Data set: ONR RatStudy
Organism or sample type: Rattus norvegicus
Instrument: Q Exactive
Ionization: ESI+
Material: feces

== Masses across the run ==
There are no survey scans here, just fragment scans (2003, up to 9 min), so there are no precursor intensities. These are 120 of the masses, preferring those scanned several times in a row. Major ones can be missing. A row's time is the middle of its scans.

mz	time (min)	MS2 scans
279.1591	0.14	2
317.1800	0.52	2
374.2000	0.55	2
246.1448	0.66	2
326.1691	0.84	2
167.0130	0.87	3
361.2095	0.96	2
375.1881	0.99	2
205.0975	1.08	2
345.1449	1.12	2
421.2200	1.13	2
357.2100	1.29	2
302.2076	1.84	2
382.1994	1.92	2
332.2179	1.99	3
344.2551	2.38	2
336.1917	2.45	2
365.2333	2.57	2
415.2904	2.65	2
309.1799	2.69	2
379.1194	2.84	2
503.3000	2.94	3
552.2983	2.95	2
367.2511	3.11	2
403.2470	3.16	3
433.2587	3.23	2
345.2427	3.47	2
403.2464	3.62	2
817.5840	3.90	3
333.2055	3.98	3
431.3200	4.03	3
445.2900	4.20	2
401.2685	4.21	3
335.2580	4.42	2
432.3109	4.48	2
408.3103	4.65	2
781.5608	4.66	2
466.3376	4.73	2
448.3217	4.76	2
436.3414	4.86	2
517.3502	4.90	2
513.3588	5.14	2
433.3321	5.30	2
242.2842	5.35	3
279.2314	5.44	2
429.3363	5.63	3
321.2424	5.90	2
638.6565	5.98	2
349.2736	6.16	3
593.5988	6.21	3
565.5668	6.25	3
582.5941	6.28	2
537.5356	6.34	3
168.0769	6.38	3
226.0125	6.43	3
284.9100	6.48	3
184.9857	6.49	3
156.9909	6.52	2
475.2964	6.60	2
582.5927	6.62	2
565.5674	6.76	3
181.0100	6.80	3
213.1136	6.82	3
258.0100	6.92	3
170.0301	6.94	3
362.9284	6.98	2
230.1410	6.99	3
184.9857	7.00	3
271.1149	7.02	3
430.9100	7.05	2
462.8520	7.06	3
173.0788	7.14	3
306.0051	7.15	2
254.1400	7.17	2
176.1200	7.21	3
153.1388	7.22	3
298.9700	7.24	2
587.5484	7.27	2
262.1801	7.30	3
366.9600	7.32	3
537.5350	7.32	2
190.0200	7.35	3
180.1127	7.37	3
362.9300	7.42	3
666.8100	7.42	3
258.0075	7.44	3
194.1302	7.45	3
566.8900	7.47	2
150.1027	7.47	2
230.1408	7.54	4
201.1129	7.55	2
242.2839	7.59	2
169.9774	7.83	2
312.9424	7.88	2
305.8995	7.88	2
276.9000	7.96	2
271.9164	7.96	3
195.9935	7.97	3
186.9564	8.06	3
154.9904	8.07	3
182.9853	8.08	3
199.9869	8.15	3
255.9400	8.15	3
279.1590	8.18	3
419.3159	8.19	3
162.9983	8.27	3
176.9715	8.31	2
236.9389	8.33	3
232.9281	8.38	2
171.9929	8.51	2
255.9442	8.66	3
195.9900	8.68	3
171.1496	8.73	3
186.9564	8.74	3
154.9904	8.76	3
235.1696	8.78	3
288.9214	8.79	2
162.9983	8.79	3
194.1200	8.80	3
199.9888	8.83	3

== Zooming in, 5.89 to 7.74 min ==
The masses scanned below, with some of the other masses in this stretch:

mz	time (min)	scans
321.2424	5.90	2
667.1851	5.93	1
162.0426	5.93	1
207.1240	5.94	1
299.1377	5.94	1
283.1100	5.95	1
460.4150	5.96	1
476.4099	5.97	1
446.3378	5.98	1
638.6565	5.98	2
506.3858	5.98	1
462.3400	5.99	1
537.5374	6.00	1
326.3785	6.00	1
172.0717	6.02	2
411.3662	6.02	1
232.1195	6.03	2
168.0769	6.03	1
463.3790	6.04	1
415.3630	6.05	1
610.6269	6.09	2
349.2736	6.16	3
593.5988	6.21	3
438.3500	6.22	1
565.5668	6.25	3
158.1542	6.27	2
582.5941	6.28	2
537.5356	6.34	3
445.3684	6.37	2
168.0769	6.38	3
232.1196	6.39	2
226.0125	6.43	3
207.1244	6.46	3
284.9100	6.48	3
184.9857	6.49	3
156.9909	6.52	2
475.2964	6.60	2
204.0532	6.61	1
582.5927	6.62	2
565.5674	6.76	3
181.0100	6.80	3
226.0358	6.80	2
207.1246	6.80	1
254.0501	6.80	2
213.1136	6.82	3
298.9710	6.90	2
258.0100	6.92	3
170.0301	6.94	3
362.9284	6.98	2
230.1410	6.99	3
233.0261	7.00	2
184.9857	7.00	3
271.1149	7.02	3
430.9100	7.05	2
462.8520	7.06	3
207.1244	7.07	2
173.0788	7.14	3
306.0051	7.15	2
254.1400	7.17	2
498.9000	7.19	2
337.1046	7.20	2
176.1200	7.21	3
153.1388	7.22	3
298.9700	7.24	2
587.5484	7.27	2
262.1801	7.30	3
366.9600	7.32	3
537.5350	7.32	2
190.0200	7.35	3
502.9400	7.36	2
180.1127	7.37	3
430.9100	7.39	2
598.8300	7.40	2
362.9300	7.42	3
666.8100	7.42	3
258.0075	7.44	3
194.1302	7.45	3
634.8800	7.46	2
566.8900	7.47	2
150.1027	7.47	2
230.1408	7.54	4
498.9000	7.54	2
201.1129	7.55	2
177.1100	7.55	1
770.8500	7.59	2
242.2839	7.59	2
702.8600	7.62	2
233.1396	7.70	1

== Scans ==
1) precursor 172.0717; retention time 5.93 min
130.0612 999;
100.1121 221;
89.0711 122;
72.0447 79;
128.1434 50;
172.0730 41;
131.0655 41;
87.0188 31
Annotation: C6H10N3O3+; most likely C6H9N3O3 as [M+H]+. No structure assigned.
Structure candidates for C6H9N3O3 [M+H]+, most likely first: 0.11 1-[2-(nitromethylidene)imidazolidin-1-yl]ethanone, CC(=O)N1CCNC1=C[N+](=O)[O-] | 0.89 none of these
Peak assignments: m/z 72.0447 C3H6NO+ | m/z 89.0711 C3H9N2O+ (loss of C3HNO2) | m/z 130.0612 C4H8N3O2+ (loss of C2H2O) | m/z 172.0730 C6H10N3O3+ precursor

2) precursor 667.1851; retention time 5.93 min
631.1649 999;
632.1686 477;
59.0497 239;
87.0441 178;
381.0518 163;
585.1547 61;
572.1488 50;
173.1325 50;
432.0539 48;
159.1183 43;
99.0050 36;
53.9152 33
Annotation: Neutral losses: 2 H2O to 631.1649. Small ions: 173.1325 C13H17+, 87.0441 C4H7O2+, 59.0497 C3H7O+. Formula candidates: C28H36NaO17+, score 0.31.

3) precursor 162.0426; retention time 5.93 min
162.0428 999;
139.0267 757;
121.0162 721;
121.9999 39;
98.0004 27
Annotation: Probably not a sample metabolite as such: calcium adduct ion, CaC2H10N4O2+.

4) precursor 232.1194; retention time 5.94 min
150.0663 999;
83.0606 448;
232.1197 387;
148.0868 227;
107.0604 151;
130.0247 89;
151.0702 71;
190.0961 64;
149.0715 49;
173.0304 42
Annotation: C11H14N5O+; most likely C11H13N5O as [M+H]+. No structure assigned.
Peak assignments: m/z 83.0606 C4H7N2+ | m/z 107.0604 C6H7N2+ | m/z 148.0868 C8H10N3+ (loss of C3H4N2O) | m/z 149.0715 C8H9N2O+ (loss of C3H5N3) | m/z 150.0663 C7H8N3O+ (loss of C4H6N2) | m/z 232.1197 C11H14N5O+ precursor

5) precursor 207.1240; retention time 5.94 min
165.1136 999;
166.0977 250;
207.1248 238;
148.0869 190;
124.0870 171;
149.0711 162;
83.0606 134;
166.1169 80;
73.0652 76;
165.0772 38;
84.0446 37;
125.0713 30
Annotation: C10H15N4O+; most likely C10H14N4O as [M+H]+. No structure assigned.
Peak assignments: m/z 73.0652 C4H9O+ | m/z 83.0606 C4H7N2+ | m/z 124.0870 C6H10N3+ (loss of C4H5NO) | m/z 148.0869 C8H10N3+ (loss of C2H5NO) | m/z 149.0711 C8H9N2O+ (loss of C2H6N2) | m/z 165.1136 C8H13N4+ (loss of C2H2O) | m/z 166.0977 C8H12N3O+ (loss of C2H3N) | m/z 207.1248 C10H15N4O+ precursor

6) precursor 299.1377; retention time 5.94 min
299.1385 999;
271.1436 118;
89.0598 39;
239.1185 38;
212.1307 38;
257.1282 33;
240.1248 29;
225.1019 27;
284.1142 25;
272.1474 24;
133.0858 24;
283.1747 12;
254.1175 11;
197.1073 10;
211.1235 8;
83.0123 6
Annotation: C17H19N2O3+; most likely C17H18N2O3 as [M+H]+. No structure assigned. This scan alone may not settle the call.
Peak assignments: m/z 83.0123 C4H3O2+ | m/z 197.1073 C13H13N2+ | m/z 211.1235 C14H15N2+ (loss of C3H4O3) | m/z 212.1307 C14H16N2+• | m/z 225.1019 C14H13N2O+ (loss of C3H6O2) | m/z 239.1185 C15H15N2O+ (loss of C2H4O2) | m/z 240.1248 C15H16N2O+• | m/z 254.1175 C16H16NO2+ (loss of CH3NO) | m/z 257.1282 C15H17N2O2+ (loss of C2H2O) | m/z 271.1436 C16H19N2O2+ (loss of CO) | m/z 284.1142 C16H16N2O3+• | m/z 299.1385 C17H19N2O3+ precursor

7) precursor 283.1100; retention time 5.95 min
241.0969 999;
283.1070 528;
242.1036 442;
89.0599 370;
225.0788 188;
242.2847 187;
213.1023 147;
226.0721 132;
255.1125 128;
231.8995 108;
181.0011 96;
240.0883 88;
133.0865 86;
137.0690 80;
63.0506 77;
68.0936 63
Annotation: C16H15N2O3+; most likely C16H14N2O3 as [M+H]+. No structure assigned.
Peak assignments: m/z 213.1023 C13H13N2O+ (loss of C3H2O2) | m/z 225.0788 C14H11NO2+• | m/z 241.0969 C14H13N2O2+ (loss of C2H2O) | m/z 242.1036 C14H14N2O2+• | m/z 255.1125 C15H15N2O2+ (loss of CO) | m/z 283.1070 C16H15N2O3+ precursor

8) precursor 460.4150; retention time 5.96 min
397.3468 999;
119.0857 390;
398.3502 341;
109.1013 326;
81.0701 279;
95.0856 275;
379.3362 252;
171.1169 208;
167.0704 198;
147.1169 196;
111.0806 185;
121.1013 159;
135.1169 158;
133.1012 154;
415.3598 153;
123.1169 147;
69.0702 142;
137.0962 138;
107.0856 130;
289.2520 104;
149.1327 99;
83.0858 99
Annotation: C30H54NO2+; most likely C30H50O2 as [M+NH4]+. No structure assigned.
Peak assignments: m/z 69.0702 C5H9+ | m/z 81.0701 C6H9+ | m/z 83.0858 C6H11+ | m/z 95.0856 C7H11+ | m/z 107.0856 C8H11+ | m/z 109.1013 C8H13+ | m/z 111.0806 C7H11O+ | m/z 119.0857 C9H11+ | m/z 121.1013 C9H13+ | m/z 123.1169 C9H15+ | m/z 133.1012 C10H13+ | m/z 135.1169 C10H15+ | m/z 137.0962 C9H13O+ | m/z 147.1169 C11H15+ | m/z 149.1327 C11H17+ | m/z 171.1169 C13H15+ | m/z 289.2520 C20H33O+ | m/z 379.3362 C28H43+ | m/z 397.3468 C28H45O+ | m/z 415.3598 C28H47O2+ (loss of C2H7N)

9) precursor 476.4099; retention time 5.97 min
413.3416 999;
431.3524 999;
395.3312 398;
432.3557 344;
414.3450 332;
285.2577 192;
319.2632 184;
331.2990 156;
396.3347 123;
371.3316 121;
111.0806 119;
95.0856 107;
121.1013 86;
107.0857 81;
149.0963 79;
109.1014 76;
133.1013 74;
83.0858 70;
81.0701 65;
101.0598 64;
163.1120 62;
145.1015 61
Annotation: Best ion formula, uncertain: C30H54NO3+.
Peak assignments: m/z 81.0701 C6H9+ | m/z 83.0858 C6H11+ | m/z 95.0856 C7H11+ | m/z 101.0598 C5H9O2+ | m/z 107.0857 C8H11+ | m/z 109.1014 C8H13+ | m/z 111.0806 C7H11O+ | m/z 121.1013 C9H13+ | m/z 133.1013 C10H13+ | m/z 145.1015 C11H13+ | m/z 149.0963 C10H13O+ | m/z 163.1120 C11H15O+ | m/z 285.2577 C21H33+ | m/z 319.2632 C21H35O2+ | m/z 331.2990 C23H39O+ | m/z 371.3316 C26H43O+ | m/z 395.3312 C28H43O+ | m/z 413.3416 C28H45O2+ | m/z 431.3524 C28H47O3+ (loss of C2H7N)

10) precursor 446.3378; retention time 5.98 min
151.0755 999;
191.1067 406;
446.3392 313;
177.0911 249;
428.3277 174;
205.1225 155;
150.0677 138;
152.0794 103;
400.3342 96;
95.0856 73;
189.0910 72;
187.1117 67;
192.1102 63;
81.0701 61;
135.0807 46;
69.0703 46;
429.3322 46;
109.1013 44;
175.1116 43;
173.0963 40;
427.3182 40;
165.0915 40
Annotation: Level 4: C26H43N3O3 | [M+H]+.
Peak assignments: m/z 69.0703 C5H9+ | m/z 81.0701 C6H9+ | m/z 95.0856 C7H11+ | m/z 109.1013 C8H13+ | m/z 135.0807 C9H11O+ | m/z 150.0677 C9H10O2+• | m/z 151.0755 C9H11O2+ | m/z 173.0963 C12H13O+ | m/z 175.1116 C12H15O+ | m/z 177.0911 C11H13O2+ | m/z 187.1117 C13H15O+ | m/z 189.0910 C12H13O2+ | m/z 191.1067 C12H15O2+ | m/z 205.1225 C13H17O2+ | m/z 400.3342 C25H42N3O+ (loss of CH2O2) | m/z 428.3277 C26H42N3O2+ (loss of H2O) | m/z 446.3392 C26H44N3O3+ precursor

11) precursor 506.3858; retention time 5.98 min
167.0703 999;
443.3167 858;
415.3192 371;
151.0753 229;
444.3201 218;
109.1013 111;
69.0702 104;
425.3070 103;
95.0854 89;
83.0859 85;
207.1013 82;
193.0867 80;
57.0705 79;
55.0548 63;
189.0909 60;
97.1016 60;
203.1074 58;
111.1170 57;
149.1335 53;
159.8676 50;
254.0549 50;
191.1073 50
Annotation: Best ion formula, uncertain: C30H52NO5+.
Peak assignments: m/z 55.0548 C4H7+ | m/z 57.0705 C4H9+ | m/z 69.0702 C5H9+ | m/z 83.0859 C6H11+ | m/z 95.0854 C7H11+ | m/z 97.1016 C7H13+ | m/z 109.1013 C8H13+ | m/z 111.1170 C8H15+ | m/z 149.1335 C11H17+ | m/z 151.0753 C9H11O2+ | m/z 167.0703 C9H11O3+ | m/z 189.0909 C12H13O2+ | m/z 191.1073 C12H15O2+ | m/z 193.0867 C11H13O3+ | m/z 203.1074 C13H15O2+ | m/z 207.1013 C12H15O3+ | m/z 415.3192 C27H43O3+ (loss of C3H9NO2) | m/z 425.3070 C28H41O3+ | m/z 443.3167 C28H43O4+

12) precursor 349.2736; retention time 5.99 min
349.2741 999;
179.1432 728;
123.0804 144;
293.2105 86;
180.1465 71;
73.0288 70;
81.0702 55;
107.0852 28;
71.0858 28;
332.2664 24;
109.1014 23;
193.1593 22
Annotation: The ion is C22H37O3+.
Peak assignments: m/z 73.0288 C3H5O2+ | m/z 81.0702 C6H9+ | m/z 123.0804 C8H11O+ | m/z 179.1432 C12H19O+ | m/z 293.2105 C18H29O3+ (loss of C4H8) | m/z 349.2741 C22H37O3+ precursor

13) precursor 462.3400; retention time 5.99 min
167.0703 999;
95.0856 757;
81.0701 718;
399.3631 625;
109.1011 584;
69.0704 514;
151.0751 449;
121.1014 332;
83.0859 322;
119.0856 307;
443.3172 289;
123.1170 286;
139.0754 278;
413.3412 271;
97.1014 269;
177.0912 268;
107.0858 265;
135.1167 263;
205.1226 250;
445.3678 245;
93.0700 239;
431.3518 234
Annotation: Small ions: 135.1167 C10H15+, 123.1170 C9H15+, 121.1014 C9H13+, 119.0856 C9H11+, 109.1011 C8H13+, 107.0858 C8H11+, 97.1014 C7H13+, 95.0856 C7H11+, 93.0700 C7H9+, 83.0859 C6H11+, 81.0701 C6H9+, 69.0704 C5H9+. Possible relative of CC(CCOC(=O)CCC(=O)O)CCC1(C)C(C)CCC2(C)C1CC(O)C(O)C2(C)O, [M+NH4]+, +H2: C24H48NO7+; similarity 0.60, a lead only.

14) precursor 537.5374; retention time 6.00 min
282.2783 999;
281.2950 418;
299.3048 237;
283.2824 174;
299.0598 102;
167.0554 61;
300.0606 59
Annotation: Likely N-[2-(hexadecanoylamino)ethyl]hexadecanamide, CCCCCCCCCCCCCCCC(=O)NCCNC(=O)CCCCCCCCCCCCCCC or a close isomer (C34H68N2O2, [M+H]+).
Peak assignments: m/z 281.2950 C18H37N2+ | m/z 282.2783 C18H36NO+ | m/z 299.3048 C18H39N2O+

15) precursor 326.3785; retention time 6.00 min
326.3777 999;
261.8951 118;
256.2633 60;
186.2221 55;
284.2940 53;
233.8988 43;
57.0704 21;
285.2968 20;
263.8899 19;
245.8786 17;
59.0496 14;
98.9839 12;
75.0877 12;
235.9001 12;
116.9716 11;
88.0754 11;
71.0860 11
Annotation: Best ion formula, uncertain: C22H48N+.

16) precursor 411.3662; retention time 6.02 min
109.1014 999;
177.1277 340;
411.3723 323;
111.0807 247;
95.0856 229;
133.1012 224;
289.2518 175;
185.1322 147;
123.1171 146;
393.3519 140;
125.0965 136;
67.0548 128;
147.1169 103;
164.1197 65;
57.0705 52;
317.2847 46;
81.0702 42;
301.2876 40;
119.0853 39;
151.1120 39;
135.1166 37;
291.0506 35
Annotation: Small ions: 147.1169 C11H15+, 133.1012 C10H13+, 123.1171 C9H15+, 109.1014 C8H13+, 95.0856 C7H11+, 67.0548 C5H7+, 57.0705 C4H9+.

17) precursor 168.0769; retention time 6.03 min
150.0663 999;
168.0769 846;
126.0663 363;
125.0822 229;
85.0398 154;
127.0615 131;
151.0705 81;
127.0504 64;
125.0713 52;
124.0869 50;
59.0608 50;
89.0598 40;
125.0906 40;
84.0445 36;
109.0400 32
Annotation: C7H10N3O2+; most likely C7H9N3O2 as [M+H]+. No structure assigned.
Structure candidates for C7H9N3O2 [M+H]+, most likely first: 0.06 N-(6-methoxypyrimidin-4-yl)acetamide, COc1cc(NC(C)=O)ncn1 | 0.04 CC(=O)c1c(N)nc(C)[nH]c1=O (in silico) | 0.03 N-(2-methyl-6-oxo-1H-pyrimidin-4-yl)acetamide, CC(=O)Nc1cc(=O)[nH]c(C)n1 (in silico) | 0.87 none of these
Peak assignments: m/z 59.0608 C2H7N2+ | m/z 85.0398 C3H5N2O+ (loss of C4H5NO) | m/z 124.0869 C6H10N3+ (loss of CO2) | m/z 125.0713 C6H9N2O+ (loss of HNCO) | m/z 126.0663 C5H8N3O+ (loss of C2H2O) | m/z 127.0504 C5H7N2O2+ (loss of C2H3N) | m/z 150.0663 C7H8N3O+ (loss of H2O) | m/z 168.0769 C7H10N3O2+ precursor

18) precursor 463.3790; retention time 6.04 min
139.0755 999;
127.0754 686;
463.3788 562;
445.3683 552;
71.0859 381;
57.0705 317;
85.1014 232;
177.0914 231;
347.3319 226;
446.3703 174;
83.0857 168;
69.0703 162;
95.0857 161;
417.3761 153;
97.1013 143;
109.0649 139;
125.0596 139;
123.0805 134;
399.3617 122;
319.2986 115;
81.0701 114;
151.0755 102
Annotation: The ion is C29H51O4+.
Peak assignments: m/z 57.0705 C4H9+ | m/z 69.0703 C5H9+ | m/z 71.0859 C5H11+ | m/z 81.0701 C6H9+ | m/z 83.0857 C6H11+ | m/z 85.1014 C6H13+ | m/z 95.0857 C7H11+ | m/z 97.1013 C7H13+ | m/z 109.0649 C7H9O+ | m/z 123.0805 C8H11O+ | m/z 125.0596 C7H9O2+ | m/z 127.0754 C7H11O2+ | m/z 139.0755 C8H11O2+ | m/z 151.0755 C9H11O2+ | m/z 177.0914 C11H13O2+ | m/z 319.2986 C22H39O+ | m/z 347.3319 C24H43O+ | m/z 399.3617 C28H47O+ (loss of CH2O2 + H2O) | m/z 445.3683 C29H49O3+ (loss of H2O) | m/z 463.3788 C29H51O4+ precursor

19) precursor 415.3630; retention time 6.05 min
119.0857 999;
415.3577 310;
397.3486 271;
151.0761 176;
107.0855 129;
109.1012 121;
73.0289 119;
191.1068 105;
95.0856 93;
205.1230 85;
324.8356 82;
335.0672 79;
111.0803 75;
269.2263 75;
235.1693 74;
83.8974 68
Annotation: Small ions: 119.0857 C9H11+, 109.1012 C8H13+, 107.0855 C8H11+, 95.0856 C7H11+, 73.0289 C3H5O2+.

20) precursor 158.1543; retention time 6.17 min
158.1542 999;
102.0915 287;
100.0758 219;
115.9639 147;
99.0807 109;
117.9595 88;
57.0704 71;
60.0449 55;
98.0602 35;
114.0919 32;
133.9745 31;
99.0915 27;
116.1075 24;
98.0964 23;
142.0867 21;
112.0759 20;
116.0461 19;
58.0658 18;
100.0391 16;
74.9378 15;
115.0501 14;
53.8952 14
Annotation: C9H20NO+; most likely C9H19NO as [M+H]+. No structure assigned.
Peak assignments: m/z 57.0704 C4H9+ | m/z 58.0658 C3H8N+ | m/z 60.0449 C2H6NO+ (loss of C7H14) | m/z 98.0964 C6H12N+ (loss of C3H8O) | m/z 99.0807 C6H11O+ (loss of C3H9N) | m/z 100.0758 C5H10NO+ (loss of C4H10) | m/z 102.0915 C5H12NO+ (loss of C4H8) | m/z 114.0919 C6H12NO+ (loss of C3H8) | m/z 116.1075 C6H14NO+ (loss of C3H6) | m/z 158.1542 C9H20NO+ precursor

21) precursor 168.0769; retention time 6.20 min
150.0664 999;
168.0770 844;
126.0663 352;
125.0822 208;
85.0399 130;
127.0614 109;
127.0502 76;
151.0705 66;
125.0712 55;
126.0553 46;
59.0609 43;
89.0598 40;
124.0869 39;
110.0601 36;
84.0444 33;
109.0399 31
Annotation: C7H10N3O2+; most likely C7H9N3O2 as [M+H]+. No structure assigned.
Structure candidates for C7H9N3O2 [M+H]+, most likely first: 0.06 N-(6-methoxypyrimidin-4-yl)acetamide, COc1cc(NC(C)=O)ncn1 | 0.04 CC(=O)c1c(N)nc(C)[nH]c1=O (in silico) | 0.03 N-(2-methyl-6-oxo-1H-pyrimidin-4-yl)acetamide, CC(=O)Nc1cc(=O)[nH]c(C)n1 (in silico) | 0.87 none of these
Peak assignments: m/z 59.0609 C2H7N2+ | m/z 85.0399 C3H5N2O+ (loss of C4H5NO) | m/z 125.0712 C6H9N2O+ (loss of HNCO) | m/z 126.0553 C6H8NO2+ (loss of CH2N2) | m/z 126.0663 C5H8N3O+ (loss of C2H2O) | m/z 127.0502 C5H7N2O2+ (loss of C2H3N) | m/z 150.0664 C7H8N3O+ (loss of H2O) | m/z 168.0770 C7H10N3O2+ precursor

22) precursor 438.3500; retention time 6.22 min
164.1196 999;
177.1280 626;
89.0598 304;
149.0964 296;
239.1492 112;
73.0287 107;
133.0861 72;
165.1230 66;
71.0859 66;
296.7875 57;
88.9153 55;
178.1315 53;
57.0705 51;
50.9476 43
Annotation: Small ions: 89.0598 C4H9O2+, 73.0287 C3H5O2+, 71.0859 C5H11+, 57.0705 C4H9+. Possible markers: 89.0598 (polyethylene glycol unit). Formula candidates: C26H49NO2P+, score 0.15.

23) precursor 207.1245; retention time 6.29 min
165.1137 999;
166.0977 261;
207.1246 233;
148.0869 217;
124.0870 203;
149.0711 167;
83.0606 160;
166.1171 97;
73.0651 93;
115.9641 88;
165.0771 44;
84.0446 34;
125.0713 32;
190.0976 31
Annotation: The ion is C10H15N4O+.
Peak assignments: m/z 73.0651 C4H9O+ | m/z 83.0606 C4H7N2+ | m/z 124.0870 C6H10N3+ (loss of C4H5NO) | m/z 148.0869 C8H10N3+ (loss of C2H5NO) | m/z 149.0711 C8H9N2O+ (loss of C2H6N2) | m/z 165.0771 C7H9N4O+ (loss of C3H6) | m/z 165.1137 C8H13N4+ (loss of C2H2O) | m/z 166.0977 C8H12N3O+ (loss of C2H3N) | m/z 207.1246 C10H15N4O+ precursor

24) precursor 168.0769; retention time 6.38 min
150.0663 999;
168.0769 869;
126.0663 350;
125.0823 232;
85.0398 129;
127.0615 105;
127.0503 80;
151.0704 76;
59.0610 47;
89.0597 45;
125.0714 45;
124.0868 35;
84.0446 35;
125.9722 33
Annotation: C7H10N3O2+; most likely C7H9N3O2 as [M+H]+. No structure assigned.
Structure candidates for C7H9N3O2 [M+H]+, most likely first: 0.06 N-(6-methoxypyrimidin-4-yl)acetamide, COc1cc(NC(C)=O)ncn1 | 0.04 CC(=O)c1c(N)nc(C)[nH]c1=O (in silico) | 0.03 N-(2-methyl-6-oxo-1H-pyrimidin-4-yl)acetamide, CC(=O)Nc1cc(=O)[nH]c(C)n1 (in silico) | 0.87 none of these
Peak assignments: m/z 59.0610 C2H7N2+ | m/z 85.0398 C3H5N2O+ (loss of C4H5NO) | m/z 125.0714 C6H9N2O+ (loss of HNCO) | m/z 126.0663 C5H8N3O+ (loss of C2H2O) | m/z 127.0503 C5H7N2O2+ (loss of C2H3N) | m/z 150.0663 C7H8N3O+ (loss of H2O) | m/z 168.0769 C7H10N3O2+ precursor

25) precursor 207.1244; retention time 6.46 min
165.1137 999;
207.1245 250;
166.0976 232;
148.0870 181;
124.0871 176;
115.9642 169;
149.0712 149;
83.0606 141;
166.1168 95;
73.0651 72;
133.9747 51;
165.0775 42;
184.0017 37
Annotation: The ion is C10H15N4O+.
Peak assignments: m/z 73.0651 C4H9O+ | m/z 83.0606 C4H7N2+ | m/z 124.0871 C6H10N3+ (loss of C4H5NO) | m/z 148.0870 C8H10N3+ (loss of C2H5NO) | m/z 149.0712 C8H9N2O+ (loss of C2H6N2) | m/z 165.0775 C7H9N4O+ (loss of C3H6) | m/z 165.1137 C8H13N4+ (loss of C2H2O) | m/z 166.0976 C8H12N3O+ (loss of C2H3N) | m/z 207.1245 C10H15N4O+ precursor

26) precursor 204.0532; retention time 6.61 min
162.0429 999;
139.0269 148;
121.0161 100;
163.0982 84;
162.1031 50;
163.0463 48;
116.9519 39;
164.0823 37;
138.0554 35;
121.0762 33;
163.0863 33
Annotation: C8H11KN3O+; most likely C8H11N3O as [M+K]+. No structure assigned. Another ion of the same compound would help confirm this.
Peak assignments: m/z 121.0161 C4H6KN2+ (loss of C4H5NO) | m/z 139.0269 C4H8KN2O+ (loss of C4H3N) | m/z 162.0429 C6H9KN3+ (loss of C2H2O)

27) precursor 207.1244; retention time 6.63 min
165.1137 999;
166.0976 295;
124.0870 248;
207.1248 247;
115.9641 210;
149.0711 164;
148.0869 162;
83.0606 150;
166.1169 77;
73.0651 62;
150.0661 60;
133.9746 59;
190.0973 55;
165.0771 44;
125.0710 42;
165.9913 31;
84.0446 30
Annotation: The ion is C10H15N4O+.
Peak assignments: m/z 73.0651 C4H9O+ | m/z 83.0606 C4H7N2+ | m/z 124.0870 C6H10N3+ (loss of C4H5NO) | m/z 125.0710 C6H9N2O+ (loss of C4H6N2) | m/z 148.0869 C8H10N3+ (loss of C2H5NO) | m/z 149.0711 C8H9N2O+ (loss of C2H6N2) | m/z 150.0661 C7H8N3O+ (loss of C3H7N) | m/z 165.0771 C7H9N4O+ (loss of C3H6) | m/z 165.1137 C8H13N4+ (loss of C2H2O) | m/z 166.0976 C8H12N3O+ (loss of C2H3N) | m/z 190.0973 C10H12N3O+ (loss of NH3) | m/z 207.1248 C10H15N4O+ precursor

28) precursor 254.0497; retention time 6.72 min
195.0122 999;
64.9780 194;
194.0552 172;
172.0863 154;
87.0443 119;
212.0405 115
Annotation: Ion C8H11ClF2N3O2+; neutral C8H10ClF2N3O2, RDBE 4; structure open.
Peak assignments: m/z 64.9780 CH2ClO+ | m/z 87.0443 C4H7O2+ | m/z 195.0122 C6H6ClF2N2O+ (loss of C2H5NO) | m/z 212.0405 C6H9ClF2N3O+ (loss of C2H2O)

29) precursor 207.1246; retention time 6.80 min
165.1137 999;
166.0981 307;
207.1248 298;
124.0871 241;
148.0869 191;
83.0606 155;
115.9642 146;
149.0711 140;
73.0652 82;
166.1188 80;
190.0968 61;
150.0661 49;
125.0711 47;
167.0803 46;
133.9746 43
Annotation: The ion is C10H15N4O+.
Peak assignments: m/z 73.0652 C4H9O+ | m/z 83.0606 C4H7N2+ | m/z 124.0871 C6H10N3+ (loss of C4H5NO) | m/z 125.0711 C6H9N2O+ (loss of C4H6N2) | m/z 148.0869 C8H10N3+ (loss of C2H5NO) | m/z 149.0711 C8H9N2O+ (loss of C2H6N2) | m/z 150.0661 C7H8N3O+ (loss of C3H7N) | m/z 165.1137 C8H13N4+ (loss of C2H2O) | m/z 166.0981 C8H12N3O+ (loss of C2H3N) | m/z 190.0968 C10H12N3O+ (loss of NH3) | m/z 207.1248 C10H15N4O+ precursor

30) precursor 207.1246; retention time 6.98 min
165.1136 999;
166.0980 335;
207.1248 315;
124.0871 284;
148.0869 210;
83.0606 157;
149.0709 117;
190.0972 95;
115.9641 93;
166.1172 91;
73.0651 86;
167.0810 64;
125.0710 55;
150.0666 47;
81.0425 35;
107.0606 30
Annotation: The ion is C10H15N4O+.
Peak assignments: m/z 73.0651 C4H9O+ | m/z 83.0606 C4H7N2+ | m/z 124.0871 C6H10N3+ (loss of C4H5NO) | m/z 125.0710 C6H9N2O+ (loss of C4H6N2) | m/z 148.0869 C8H10N3+ (loss of C2H5NO) | m/z 149.0709 C8H9N2O+ (loss of C2H6N2) | m/z 150.0666 C7H8N3O+ (loss of C3H7N) | m/z 165.1136 C8H13N4+ (loss of C2H2O) | m/z 166.0980 C8H12N3O+ (loss of C2H3N) | m/z 190.0972 C10H12N3O+ (loss of NH3) | m/z 207.1248 C10H15N4O+ precursor

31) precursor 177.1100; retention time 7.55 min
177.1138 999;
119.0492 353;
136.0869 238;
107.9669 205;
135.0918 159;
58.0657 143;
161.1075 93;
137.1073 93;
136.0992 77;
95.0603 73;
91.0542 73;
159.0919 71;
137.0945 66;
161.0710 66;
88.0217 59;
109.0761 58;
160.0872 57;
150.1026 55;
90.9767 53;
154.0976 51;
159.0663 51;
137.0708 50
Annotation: Small ions: 109.0761 C6H9N2+, 95.0603 C5H7N2+, 58.0657 C3H8N+.

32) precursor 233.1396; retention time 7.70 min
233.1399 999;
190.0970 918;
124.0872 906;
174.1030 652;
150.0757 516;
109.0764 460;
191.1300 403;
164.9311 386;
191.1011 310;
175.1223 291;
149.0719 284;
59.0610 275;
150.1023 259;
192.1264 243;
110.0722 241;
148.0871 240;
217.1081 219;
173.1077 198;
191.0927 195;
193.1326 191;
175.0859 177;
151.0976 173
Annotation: Best ion formula, uncertain: C12H17N4O+. Another ion of the same compound would help confirm this.
Peak assignments: m/z 59.0610 C2H7N2+ | m/z 109.0764 C6H9N2+ | m/z 110.0722 C5H8N3+ | m/z 124.0872 C6H10N3+ | m/z 148.0871 C8H10N3+ (loss of C4H7NO) | m/z 149.0719 C8H9N2O+ (loss of C4H8N2) | m/z 150.1023 C8H12N3+ (loss of C4H5NO) | m/z 151.0976 C7H11N4+ (loss of C5H6O) | m/z 173.1077 C11H13N2+ (loss of CH4N2O) | m/z 174.1030 C10H12N3+ (loss of C2H5NO) | m/z 175.0859 C10H11N2O+ (loss of C2H6N2) | m/z 175.1223 C11H15N2+ (loss of CH2N2O) | m/z 190.0970 C10H12N3O+ (loss of C2H5N) | m/z 191.0927 C9H11N4O+ (loss of C3H6) | m/z 191.1300 C10H15N4+ (loss of C2H2O) | m/z 192.1264 C11H16N2O+• | m/z 193.1326 C11H17N2O+ (loss of CN2) | m/z 217.1081 C11H13N4O+ (loss of CH4) | m/z 233.1399 C12H17N4O+ precursor

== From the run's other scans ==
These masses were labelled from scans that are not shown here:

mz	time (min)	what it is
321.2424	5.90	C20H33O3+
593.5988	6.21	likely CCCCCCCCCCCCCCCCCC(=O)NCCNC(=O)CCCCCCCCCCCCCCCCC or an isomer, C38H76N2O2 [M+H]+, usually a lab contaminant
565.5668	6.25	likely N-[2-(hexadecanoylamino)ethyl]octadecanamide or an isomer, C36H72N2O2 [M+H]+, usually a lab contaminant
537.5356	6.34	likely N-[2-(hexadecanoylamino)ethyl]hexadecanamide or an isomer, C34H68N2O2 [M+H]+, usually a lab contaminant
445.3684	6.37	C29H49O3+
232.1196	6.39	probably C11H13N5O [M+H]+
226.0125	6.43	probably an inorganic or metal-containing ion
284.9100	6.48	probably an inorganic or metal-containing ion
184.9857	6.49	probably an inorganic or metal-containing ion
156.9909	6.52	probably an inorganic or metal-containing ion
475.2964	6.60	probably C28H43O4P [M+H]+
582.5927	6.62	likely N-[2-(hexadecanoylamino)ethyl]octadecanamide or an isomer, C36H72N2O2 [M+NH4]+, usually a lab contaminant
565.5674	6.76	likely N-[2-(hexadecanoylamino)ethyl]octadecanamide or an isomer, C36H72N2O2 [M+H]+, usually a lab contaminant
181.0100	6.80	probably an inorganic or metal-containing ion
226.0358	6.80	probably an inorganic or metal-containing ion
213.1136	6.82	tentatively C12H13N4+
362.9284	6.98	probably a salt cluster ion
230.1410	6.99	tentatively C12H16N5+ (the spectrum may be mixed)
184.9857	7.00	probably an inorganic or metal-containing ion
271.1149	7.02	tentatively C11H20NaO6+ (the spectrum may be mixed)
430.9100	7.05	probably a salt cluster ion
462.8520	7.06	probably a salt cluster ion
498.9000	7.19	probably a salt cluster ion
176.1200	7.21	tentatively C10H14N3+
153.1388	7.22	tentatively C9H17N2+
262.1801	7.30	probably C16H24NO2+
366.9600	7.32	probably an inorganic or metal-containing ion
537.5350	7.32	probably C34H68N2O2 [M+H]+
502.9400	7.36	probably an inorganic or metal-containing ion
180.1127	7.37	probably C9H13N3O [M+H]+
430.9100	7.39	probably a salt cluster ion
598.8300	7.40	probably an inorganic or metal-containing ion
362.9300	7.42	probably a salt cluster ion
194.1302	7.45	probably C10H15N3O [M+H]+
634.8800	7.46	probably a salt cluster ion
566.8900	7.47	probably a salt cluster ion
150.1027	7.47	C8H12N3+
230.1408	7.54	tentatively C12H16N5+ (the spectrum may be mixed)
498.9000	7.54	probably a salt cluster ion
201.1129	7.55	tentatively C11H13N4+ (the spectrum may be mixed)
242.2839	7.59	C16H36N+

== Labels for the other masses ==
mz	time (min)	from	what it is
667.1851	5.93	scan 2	unknown
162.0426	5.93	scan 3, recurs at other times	probably a calcium adduct ion (perhaps background, or a peak's tail)
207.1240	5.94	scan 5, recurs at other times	probably C10H14N4O [M+H]+ (perhaps background, or a peak's tail)
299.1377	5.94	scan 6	probably C17H18N2O3 [M+H]+
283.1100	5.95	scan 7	probably C16H14N2O3 [M+H]+
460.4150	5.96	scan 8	probably C30H50O2 [M+NH4]+
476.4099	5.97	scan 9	tentatively C30H54NO3+
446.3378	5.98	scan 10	probably C26H43N3O3 [M+H]+
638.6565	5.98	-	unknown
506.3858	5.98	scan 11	tentatively C30H52NO5+
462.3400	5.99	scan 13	unknown
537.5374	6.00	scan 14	likely N-[2-(hexadecanoylamino)ethyl]hexadecanamide or an isomer, C34H68N2O2 [M+H]+, usually a lab contaminant
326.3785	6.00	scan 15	tentatively C22H48N+
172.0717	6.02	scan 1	probably C6H9N3O3 [M+H]+
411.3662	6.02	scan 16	unknown
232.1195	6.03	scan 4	probably C11H13N5O [M+H]+
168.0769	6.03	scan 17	probably C7H9N3O2 [M+H]+
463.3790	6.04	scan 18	C29H51O4+
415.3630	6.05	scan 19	unknown
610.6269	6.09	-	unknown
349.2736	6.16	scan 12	C22H37O3+
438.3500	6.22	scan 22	unknown
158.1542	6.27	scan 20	probably C9H19NO [M+H]+
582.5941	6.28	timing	probably [M+NH4]+ of the molecule that gives 565.5668 (likely N-[2-(hexadecanoylamino)ethyl]octadecanamide or an isomer), usually a lab contaminant
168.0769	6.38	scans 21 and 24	probably C7H9N3O2 [M+H]+
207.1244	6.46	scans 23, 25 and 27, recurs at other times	C10H15N4O+ (perhaps background, or a peak's tail)
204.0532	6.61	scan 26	probably C8H11N3O [M+K]+
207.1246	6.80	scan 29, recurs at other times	C10H15N4O+ (perhaps background, or a peak's tail)
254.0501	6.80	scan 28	C8H11ClF2N3O2+
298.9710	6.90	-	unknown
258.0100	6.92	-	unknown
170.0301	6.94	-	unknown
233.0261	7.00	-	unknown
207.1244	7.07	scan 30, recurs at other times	C10H15N4O+ (perhaps background, or a peak's tail)
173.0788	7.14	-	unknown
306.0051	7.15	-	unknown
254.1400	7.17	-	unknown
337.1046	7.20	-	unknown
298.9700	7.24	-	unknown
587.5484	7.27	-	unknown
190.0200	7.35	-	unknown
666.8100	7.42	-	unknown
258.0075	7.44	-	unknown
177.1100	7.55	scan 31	unknown
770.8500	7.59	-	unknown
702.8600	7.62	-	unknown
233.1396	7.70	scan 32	tentatively C12H17N4O+

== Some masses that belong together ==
- At 6.25 min, 2 masses probably come from one molecule, likely N-[2-(hexadecanoylamino)ethyl]octadecanamide or an isomer (C36H72N2O2), usually a lab contaminant: 565.5668 [M+H]+ and 582.5941 [M+NH4]+.